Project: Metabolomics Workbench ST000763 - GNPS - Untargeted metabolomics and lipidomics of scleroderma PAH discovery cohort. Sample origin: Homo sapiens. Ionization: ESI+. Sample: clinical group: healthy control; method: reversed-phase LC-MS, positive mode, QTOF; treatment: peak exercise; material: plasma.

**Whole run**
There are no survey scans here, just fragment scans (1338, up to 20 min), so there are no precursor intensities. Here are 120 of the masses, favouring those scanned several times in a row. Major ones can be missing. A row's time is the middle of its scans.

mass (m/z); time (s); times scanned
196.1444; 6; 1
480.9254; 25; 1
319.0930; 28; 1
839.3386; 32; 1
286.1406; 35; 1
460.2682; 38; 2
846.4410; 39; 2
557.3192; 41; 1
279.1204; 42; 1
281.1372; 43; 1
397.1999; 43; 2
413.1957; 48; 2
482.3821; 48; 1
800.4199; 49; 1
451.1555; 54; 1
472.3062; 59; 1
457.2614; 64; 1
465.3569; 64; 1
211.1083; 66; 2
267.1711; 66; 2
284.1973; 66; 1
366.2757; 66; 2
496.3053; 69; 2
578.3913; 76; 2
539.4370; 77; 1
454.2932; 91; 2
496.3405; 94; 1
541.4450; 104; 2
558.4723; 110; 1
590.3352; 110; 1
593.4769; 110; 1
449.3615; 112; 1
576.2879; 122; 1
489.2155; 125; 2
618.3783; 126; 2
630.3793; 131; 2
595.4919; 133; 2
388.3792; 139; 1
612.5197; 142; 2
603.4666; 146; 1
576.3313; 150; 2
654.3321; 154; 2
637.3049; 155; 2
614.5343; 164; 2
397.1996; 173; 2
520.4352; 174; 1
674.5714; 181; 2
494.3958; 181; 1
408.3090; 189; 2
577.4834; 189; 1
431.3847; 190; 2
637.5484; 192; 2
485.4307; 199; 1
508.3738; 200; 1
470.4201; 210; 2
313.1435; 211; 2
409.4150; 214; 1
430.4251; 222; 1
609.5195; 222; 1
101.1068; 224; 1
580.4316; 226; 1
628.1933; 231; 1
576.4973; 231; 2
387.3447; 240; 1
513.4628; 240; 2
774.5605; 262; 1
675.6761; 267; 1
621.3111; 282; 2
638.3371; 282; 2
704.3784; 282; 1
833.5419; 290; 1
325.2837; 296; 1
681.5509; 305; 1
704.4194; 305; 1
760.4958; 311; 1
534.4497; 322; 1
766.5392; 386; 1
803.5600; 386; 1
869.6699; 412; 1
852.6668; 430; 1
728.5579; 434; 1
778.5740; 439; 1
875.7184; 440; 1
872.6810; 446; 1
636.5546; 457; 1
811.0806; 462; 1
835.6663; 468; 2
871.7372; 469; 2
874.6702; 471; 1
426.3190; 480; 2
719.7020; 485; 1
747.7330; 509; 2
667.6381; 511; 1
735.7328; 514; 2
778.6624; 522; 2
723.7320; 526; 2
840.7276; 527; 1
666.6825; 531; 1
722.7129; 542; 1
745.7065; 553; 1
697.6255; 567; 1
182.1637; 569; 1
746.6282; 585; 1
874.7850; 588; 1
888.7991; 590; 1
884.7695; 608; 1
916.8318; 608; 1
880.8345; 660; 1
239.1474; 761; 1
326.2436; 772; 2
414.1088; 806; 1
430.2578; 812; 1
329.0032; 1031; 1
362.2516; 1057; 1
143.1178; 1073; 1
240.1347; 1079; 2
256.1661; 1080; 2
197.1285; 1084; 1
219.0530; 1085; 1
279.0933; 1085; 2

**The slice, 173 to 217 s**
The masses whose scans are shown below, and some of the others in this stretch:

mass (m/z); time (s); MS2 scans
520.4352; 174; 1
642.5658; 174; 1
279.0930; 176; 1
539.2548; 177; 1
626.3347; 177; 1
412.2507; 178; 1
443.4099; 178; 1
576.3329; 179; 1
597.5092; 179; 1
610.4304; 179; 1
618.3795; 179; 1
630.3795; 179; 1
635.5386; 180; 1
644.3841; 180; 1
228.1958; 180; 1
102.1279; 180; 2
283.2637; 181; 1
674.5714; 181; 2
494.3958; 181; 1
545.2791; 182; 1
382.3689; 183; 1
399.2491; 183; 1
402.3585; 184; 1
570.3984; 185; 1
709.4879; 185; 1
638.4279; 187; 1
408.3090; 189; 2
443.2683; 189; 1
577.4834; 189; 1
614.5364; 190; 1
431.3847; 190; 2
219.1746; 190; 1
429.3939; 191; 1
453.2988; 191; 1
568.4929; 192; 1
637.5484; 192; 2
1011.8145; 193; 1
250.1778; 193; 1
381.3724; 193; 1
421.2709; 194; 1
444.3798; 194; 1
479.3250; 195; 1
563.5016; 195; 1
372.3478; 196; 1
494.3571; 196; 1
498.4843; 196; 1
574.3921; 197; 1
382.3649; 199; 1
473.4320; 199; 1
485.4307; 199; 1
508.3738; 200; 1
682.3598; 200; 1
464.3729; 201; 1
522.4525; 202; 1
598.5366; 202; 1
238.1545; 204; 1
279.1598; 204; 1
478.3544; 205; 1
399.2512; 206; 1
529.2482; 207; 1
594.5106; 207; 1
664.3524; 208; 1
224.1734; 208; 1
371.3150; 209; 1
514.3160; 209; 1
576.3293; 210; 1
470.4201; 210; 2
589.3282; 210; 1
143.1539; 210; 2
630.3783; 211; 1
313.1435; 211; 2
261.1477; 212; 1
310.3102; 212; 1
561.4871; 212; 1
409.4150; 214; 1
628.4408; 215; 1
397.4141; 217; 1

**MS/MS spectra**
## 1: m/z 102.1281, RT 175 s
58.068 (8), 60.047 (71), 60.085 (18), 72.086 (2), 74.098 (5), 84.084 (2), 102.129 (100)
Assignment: Best ion formula, uncertain: C6H16N+.

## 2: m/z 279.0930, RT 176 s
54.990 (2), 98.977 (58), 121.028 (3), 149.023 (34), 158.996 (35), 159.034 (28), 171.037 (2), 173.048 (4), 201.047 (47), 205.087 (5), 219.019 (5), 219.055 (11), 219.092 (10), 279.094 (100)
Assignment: The ion is C18H16OP+. Some main peaks are unassigned, so the spectrum may be mixed.

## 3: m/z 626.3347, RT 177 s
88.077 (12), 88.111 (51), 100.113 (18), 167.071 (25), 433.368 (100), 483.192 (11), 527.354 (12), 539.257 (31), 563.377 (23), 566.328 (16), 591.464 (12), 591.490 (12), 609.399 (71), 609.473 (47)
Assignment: Small ions: 100.113 C6H14N+, 88.111 C5H14N+. Formula: undetermined. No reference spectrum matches.

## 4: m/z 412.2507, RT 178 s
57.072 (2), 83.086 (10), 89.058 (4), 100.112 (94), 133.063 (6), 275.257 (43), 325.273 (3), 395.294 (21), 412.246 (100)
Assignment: Small ions: 100.112 C6H14N+, 83.086 C6H11+. Formula: undetermined. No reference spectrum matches.

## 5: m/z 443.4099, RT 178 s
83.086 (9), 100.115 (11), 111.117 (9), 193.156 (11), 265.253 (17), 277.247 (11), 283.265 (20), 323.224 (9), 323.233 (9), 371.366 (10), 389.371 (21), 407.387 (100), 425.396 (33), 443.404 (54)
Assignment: Small ions: 111.117 C8H15+, 83.086 C6H11+. Formula: undetermined. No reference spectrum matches.

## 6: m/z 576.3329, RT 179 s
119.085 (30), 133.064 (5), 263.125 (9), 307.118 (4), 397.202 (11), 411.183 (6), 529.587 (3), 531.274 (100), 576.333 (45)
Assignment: Mass differences fit C2H7N to 531.274. Small ions: 119.085 C9H11+. Formula: undetermined. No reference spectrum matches.

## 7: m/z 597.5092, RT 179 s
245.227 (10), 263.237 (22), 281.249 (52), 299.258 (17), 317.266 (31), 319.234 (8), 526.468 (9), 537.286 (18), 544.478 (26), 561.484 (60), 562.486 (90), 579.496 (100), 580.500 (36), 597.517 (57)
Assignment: Best ion formula, uncertain: C36H69O6+. Confidence 0.64.
Annotated peaks: 245.227: C18H29+; 263.237: C18H31O+; 281.249: C18H33O2+; 299.258: C18H35O3+; 561.484: C36H65O4+ loss of 2 H2O; 579.496: C36H67O5+ loss of H2O

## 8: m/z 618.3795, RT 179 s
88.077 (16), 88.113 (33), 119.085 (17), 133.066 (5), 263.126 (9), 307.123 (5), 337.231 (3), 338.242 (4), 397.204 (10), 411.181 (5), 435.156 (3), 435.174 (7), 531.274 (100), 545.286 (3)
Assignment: Small ions: 119.085 C9H11+, 88.113 C5H14N+, 88.077 C4H10NO+. Formula: undetermined. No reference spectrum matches.

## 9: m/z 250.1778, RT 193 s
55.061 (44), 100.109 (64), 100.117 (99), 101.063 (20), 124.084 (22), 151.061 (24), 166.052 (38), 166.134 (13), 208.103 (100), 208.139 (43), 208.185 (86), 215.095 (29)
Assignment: The ion is C13H25NNaO2+. Another ion of the same compound would help confirm this.

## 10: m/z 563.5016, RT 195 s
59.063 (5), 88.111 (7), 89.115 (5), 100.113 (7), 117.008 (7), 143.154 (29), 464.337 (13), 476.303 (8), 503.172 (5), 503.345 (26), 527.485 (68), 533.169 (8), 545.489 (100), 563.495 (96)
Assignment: Mass differences fit H2O to 545.489. Small ions: 143.154 C8H19N2+, 100.113 C6H14N+, 88.111 C5H14N+. Formula: undetermined. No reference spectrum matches.

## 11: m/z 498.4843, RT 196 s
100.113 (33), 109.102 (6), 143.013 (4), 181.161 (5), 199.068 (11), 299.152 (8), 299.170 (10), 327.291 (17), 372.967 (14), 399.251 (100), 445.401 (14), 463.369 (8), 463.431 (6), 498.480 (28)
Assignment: Small ions: 109.102 C8H13+, 100.113 C6H14N+. Formula: undetermined. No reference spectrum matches.

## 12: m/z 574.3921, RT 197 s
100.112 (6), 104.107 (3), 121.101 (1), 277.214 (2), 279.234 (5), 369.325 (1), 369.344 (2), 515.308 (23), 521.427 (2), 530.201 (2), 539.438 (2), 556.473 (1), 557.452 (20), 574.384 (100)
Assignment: Small ions: 121.101 C9H13+, 104.107 C5H14NO+, 100.112 C6H14N+. Formula: undetermined. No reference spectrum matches.

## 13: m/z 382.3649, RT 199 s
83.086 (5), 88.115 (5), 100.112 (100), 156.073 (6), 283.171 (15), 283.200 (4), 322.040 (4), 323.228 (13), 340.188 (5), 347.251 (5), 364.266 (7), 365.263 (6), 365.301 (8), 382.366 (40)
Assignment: Small ions: 100.112 C6H14N+, 83.086 C6H11+. Formula: undetermined. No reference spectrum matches.

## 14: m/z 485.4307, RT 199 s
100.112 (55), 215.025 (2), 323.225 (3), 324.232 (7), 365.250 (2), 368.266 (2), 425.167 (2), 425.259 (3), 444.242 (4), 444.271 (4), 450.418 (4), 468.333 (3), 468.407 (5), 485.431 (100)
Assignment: Candidate ion formulas, none certain: C28H57N2O4+, score 0.82. Under C28H57N2O4+: assigned product ions: 468.407 C28H54NO4+, 100.112 C6H14N+. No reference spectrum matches.

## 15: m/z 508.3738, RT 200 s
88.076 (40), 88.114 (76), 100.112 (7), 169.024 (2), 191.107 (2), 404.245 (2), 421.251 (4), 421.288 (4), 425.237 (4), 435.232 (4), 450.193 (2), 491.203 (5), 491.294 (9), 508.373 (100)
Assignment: Small ions: 100.112 C6H14N+, 88.076 C4H10NO+. Formula: undetermined. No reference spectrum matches.

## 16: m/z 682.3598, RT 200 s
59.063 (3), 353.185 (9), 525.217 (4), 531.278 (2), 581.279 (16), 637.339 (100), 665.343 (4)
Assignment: Mass differences fit CH3NO to 637.339. Candidate ion formulas, none certain: C31H56NO15+, score 0.13. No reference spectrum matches.

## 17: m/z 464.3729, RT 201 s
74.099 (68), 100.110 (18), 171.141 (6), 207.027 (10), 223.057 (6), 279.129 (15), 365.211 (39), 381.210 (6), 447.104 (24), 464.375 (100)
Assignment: Best ion formula, uncertain: C28H50NO4+. This scan alone may not settle the call.

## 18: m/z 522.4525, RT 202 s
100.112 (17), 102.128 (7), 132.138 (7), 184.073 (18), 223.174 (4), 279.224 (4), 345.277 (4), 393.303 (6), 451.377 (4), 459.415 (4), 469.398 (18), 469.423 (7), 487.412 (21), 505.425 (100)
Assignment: Best ion formula, uncertain: C32H60NO4+. This scan alone may not settle the call. Confidence 0.69.
Annotated peaks: 469.423: C29H57O4+ loss of C3H3N; 487.412: C32H55O3+ loss of H2O + NH3; 505.425: C32H57O4+ loss of NH3

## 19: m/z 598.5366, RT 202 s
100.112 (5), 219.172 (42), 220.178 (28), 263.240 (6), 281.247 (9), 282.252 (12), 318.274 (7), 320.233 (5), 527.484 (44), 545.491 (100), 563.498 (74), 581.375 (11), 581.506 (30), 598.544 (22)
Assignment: Mass differences fit H2O + NH3 to 563.498. Small ions: 100.112 C6H14N+. Formula: undetermined. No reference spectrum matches.

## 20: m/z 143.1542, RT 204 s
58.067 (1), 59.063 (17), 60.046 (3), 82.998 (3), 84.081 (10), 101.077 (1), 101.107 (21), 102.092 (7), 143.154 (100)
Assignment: Ion C8H19N2+, likely [M+H]+ of C8H18N2; structure open. Confidence 0.87. Likely class: Organonitrogen compounds.
Ranked candidates for C8H18N2 [M+H]+: N,N'-di(propan-2-yl)ethene-1,2-diamine, CC(C)NC=CNC(C)C: 0.06; N,N'-di(propan-2-yl)ethanimidamide, CC(=NC(C)C)NC(C)C: 0.06; not listed: 0.88
Annotated peaks: 84.081: C5H10N+ loss of C3H9N; 101.107: C5H13N2+ loss of C3H6; 143.154: precursor

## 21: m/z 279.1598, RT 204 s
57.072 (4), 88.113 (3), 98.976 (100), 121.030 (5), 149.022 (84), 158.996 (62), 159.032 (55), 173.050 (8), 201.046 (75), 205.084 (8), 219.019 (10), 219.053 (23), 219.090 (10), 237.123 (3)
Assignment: Best ion formula, uncertain: C16H23O4+. May be an in-source fragment. Some main peaks are unassigned, so the spectrum may be mixed.

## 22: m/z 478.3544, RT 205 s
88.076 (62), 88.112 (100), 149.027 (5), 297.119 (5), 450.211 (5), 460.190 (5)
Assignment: Small ions: 88.112 C5H14N+, 88.076 C4H10NO+. Candidate ion formulas, none certain: C28H48NO5+, score 0.28. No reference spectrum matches.

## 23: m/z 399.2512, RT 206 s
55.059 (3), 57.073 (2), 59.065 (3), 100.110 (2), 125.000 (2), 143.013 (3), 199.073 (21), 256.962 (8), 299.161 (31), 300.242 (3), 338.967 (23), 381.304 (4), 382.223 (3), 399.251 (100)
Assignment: [M+H]+ of C18H39O7P; best candidate, uncertain: Tri(butoxyethyl)phosphate, CCCCOCCOP(=O)(OCCOCCCC)OCCOCCCC. Confidence 0.57. Likely class: Organic phosphoric acids and derivatives.
Ranked candidates for C18H39O7P [M+H]+: Tri(butoxyethyl)phosphate, CCCCOCCOP(=O)(OCCOCCCC)OCCOCCCC: 0.57; not listed: 0.43
Annotated peaks: 125.000: C2H6O4P+; 199.073: C6H16O5P+; 299.161: C12H28O6P+; 399.251: precursor

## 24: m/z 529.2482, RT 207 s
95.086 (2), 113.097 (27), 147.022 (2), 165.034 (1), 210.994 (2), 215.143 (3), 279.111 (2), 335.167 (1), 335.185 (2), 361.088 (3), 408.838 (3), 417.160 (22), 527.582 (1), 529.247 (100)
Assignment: Small ions: 113.097 C7H13O+, 95.086 C7H11+. Formula: undetermined. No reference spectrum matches.

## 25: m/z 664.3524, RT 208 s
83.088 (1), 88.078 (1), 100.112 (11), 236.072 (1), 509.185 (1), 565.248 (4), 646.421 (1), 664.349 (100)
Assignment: Small ions: 100.112 C6H14N+. Candidate ion formulas, none certain: C31H54NO14+, score 0.19. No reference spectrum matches.

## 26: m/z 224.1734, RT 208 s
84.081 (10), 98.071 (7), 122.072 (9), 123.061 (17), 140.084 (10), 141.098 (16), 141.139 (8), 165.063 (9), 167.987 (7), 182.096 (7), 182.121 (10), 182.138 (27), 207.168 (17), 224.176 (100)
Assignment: Small ions: 141.139 C8H17N2+, 98.071 C4H8N3+, 84.081 C5H10N+. Possible markers: 84.081 (lysine or pipecolate immonium). Formula: undetermined. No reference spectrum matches.

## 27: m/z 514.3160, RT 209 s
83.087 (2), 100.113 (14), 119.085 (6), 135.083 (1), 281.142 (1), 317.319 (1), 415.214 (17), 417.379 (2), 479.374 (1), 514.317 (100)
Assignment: Small ions: 119.085 C9H11+, 100.113 C6H14N+. Candidate ion formulas, none certain: C30H44NO6+, score 0.46. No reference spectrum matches.

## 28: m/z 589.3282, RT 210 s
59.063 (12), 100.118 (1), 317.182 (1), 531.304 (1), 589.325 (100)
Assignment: Best ion formula, uncertain: C35H45N2O6+. Another ion of the same compound would help confirm this.

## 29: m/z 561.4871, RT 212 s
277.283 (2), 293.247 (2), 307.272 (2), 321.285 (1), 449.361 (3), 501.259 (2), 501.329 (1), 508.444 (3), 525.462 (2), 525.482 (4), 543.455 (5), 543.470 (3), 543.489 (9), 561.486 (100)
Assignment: Best ion formula, uncertain: C36H65O4+. The call may need more than this one scan.

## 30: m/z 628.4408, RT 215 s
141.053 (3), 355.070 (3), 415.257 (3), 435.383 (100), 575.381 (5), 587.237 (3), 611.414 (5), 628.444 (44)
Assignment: Formula: undetermined. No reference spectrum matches.

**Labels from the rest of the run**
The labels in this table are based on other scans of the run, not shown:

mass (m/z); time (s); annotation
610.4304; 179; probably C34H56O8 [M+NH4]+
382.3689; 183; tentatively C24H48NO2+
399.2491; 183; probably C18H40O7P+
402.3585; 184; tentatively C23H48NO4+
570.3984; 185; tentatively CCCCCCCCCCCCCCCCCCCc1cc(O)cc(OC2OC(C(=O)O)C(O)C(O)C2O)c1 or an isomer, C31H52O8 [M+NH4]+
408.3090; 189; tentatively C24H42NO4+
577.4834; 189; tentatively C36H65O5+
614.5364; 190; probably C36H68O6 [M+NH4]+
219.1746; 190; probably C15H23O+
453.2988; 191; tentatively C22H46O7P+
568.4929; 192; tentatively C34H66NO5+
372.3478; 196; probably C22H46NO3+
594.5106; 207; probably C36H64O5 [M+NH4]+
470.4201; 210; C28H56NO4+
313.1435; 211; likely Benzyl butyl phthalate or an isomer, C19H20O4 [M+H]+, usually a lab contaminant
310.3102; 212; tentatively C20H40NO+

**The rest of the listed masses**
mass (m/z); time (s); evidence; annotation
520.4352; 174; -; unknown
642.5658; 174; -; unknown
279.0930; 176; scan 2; probably C18H16OP+ (the spectrum may be mixed)
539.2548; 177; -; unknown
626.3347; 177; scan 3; unknown
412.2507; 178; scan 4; unknown
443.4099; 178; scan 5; unknown
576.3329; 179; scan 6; unknown
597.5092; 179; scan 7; tentatively C36H69O6+
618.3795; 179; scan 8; unknown
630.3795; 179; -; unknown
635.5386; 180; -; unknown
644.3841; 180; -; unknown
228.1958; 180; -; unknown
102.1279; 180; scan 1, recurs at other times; tentatively C6H16N+ (perhaps background, or a peak's tail)
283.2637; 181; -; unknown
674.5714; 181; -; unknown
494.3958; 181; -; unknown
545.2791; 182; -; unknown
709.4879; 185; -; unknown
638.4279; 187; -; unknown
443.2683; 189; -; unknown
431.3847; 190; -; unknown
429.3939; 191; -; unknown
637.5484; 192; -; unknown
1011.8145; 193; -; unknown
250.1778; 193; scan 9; probably C13H25NNaO2+
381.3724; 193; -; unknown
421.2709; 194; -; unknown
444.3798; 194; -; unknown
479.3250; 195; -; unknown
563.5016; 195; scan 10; unknown
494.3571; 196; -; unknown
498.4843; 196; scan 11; unknown
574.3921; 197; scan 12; unknown
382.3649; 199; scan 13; unknown
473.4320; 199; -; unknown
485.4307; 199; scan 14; unknown
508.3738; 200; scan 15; unknown
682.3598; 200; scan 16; unknown
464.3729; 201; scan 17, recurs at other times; tentatively C28H50NO4+ (perhaps background, or a peak's tail)
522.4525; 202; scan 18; tentatively C32H60NO4+
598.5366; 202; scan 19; unknown
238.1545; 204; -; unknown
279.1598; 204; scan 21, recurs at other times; tentatively C16H23O4+ (the spectrum may be mixed) (perhaps background, or a peak's tail)
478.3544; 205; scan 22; unknown
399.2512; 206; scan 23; tentatively Tri(butoxyethyl)phosphate, C18H39O7P [M+H]+, usually a lab contaminant
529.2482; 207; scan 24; unknown
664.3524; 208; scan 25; unknown
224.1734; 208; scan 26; unknown
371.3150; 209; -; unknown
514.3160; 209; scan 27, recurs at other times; unknown (perhaps background, or a peak's tail)
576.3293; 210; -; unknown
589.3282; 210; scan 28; tentatively C35H45N2O6+
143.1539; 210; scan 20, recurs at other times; probably C8H18N2 [M+H]+ (perhaps background, or a peak's tail)
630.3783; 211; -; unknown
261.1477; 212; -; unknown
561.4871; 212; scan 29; tentatively C36H65O4+
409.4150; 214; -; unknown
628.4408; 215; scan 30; unknown
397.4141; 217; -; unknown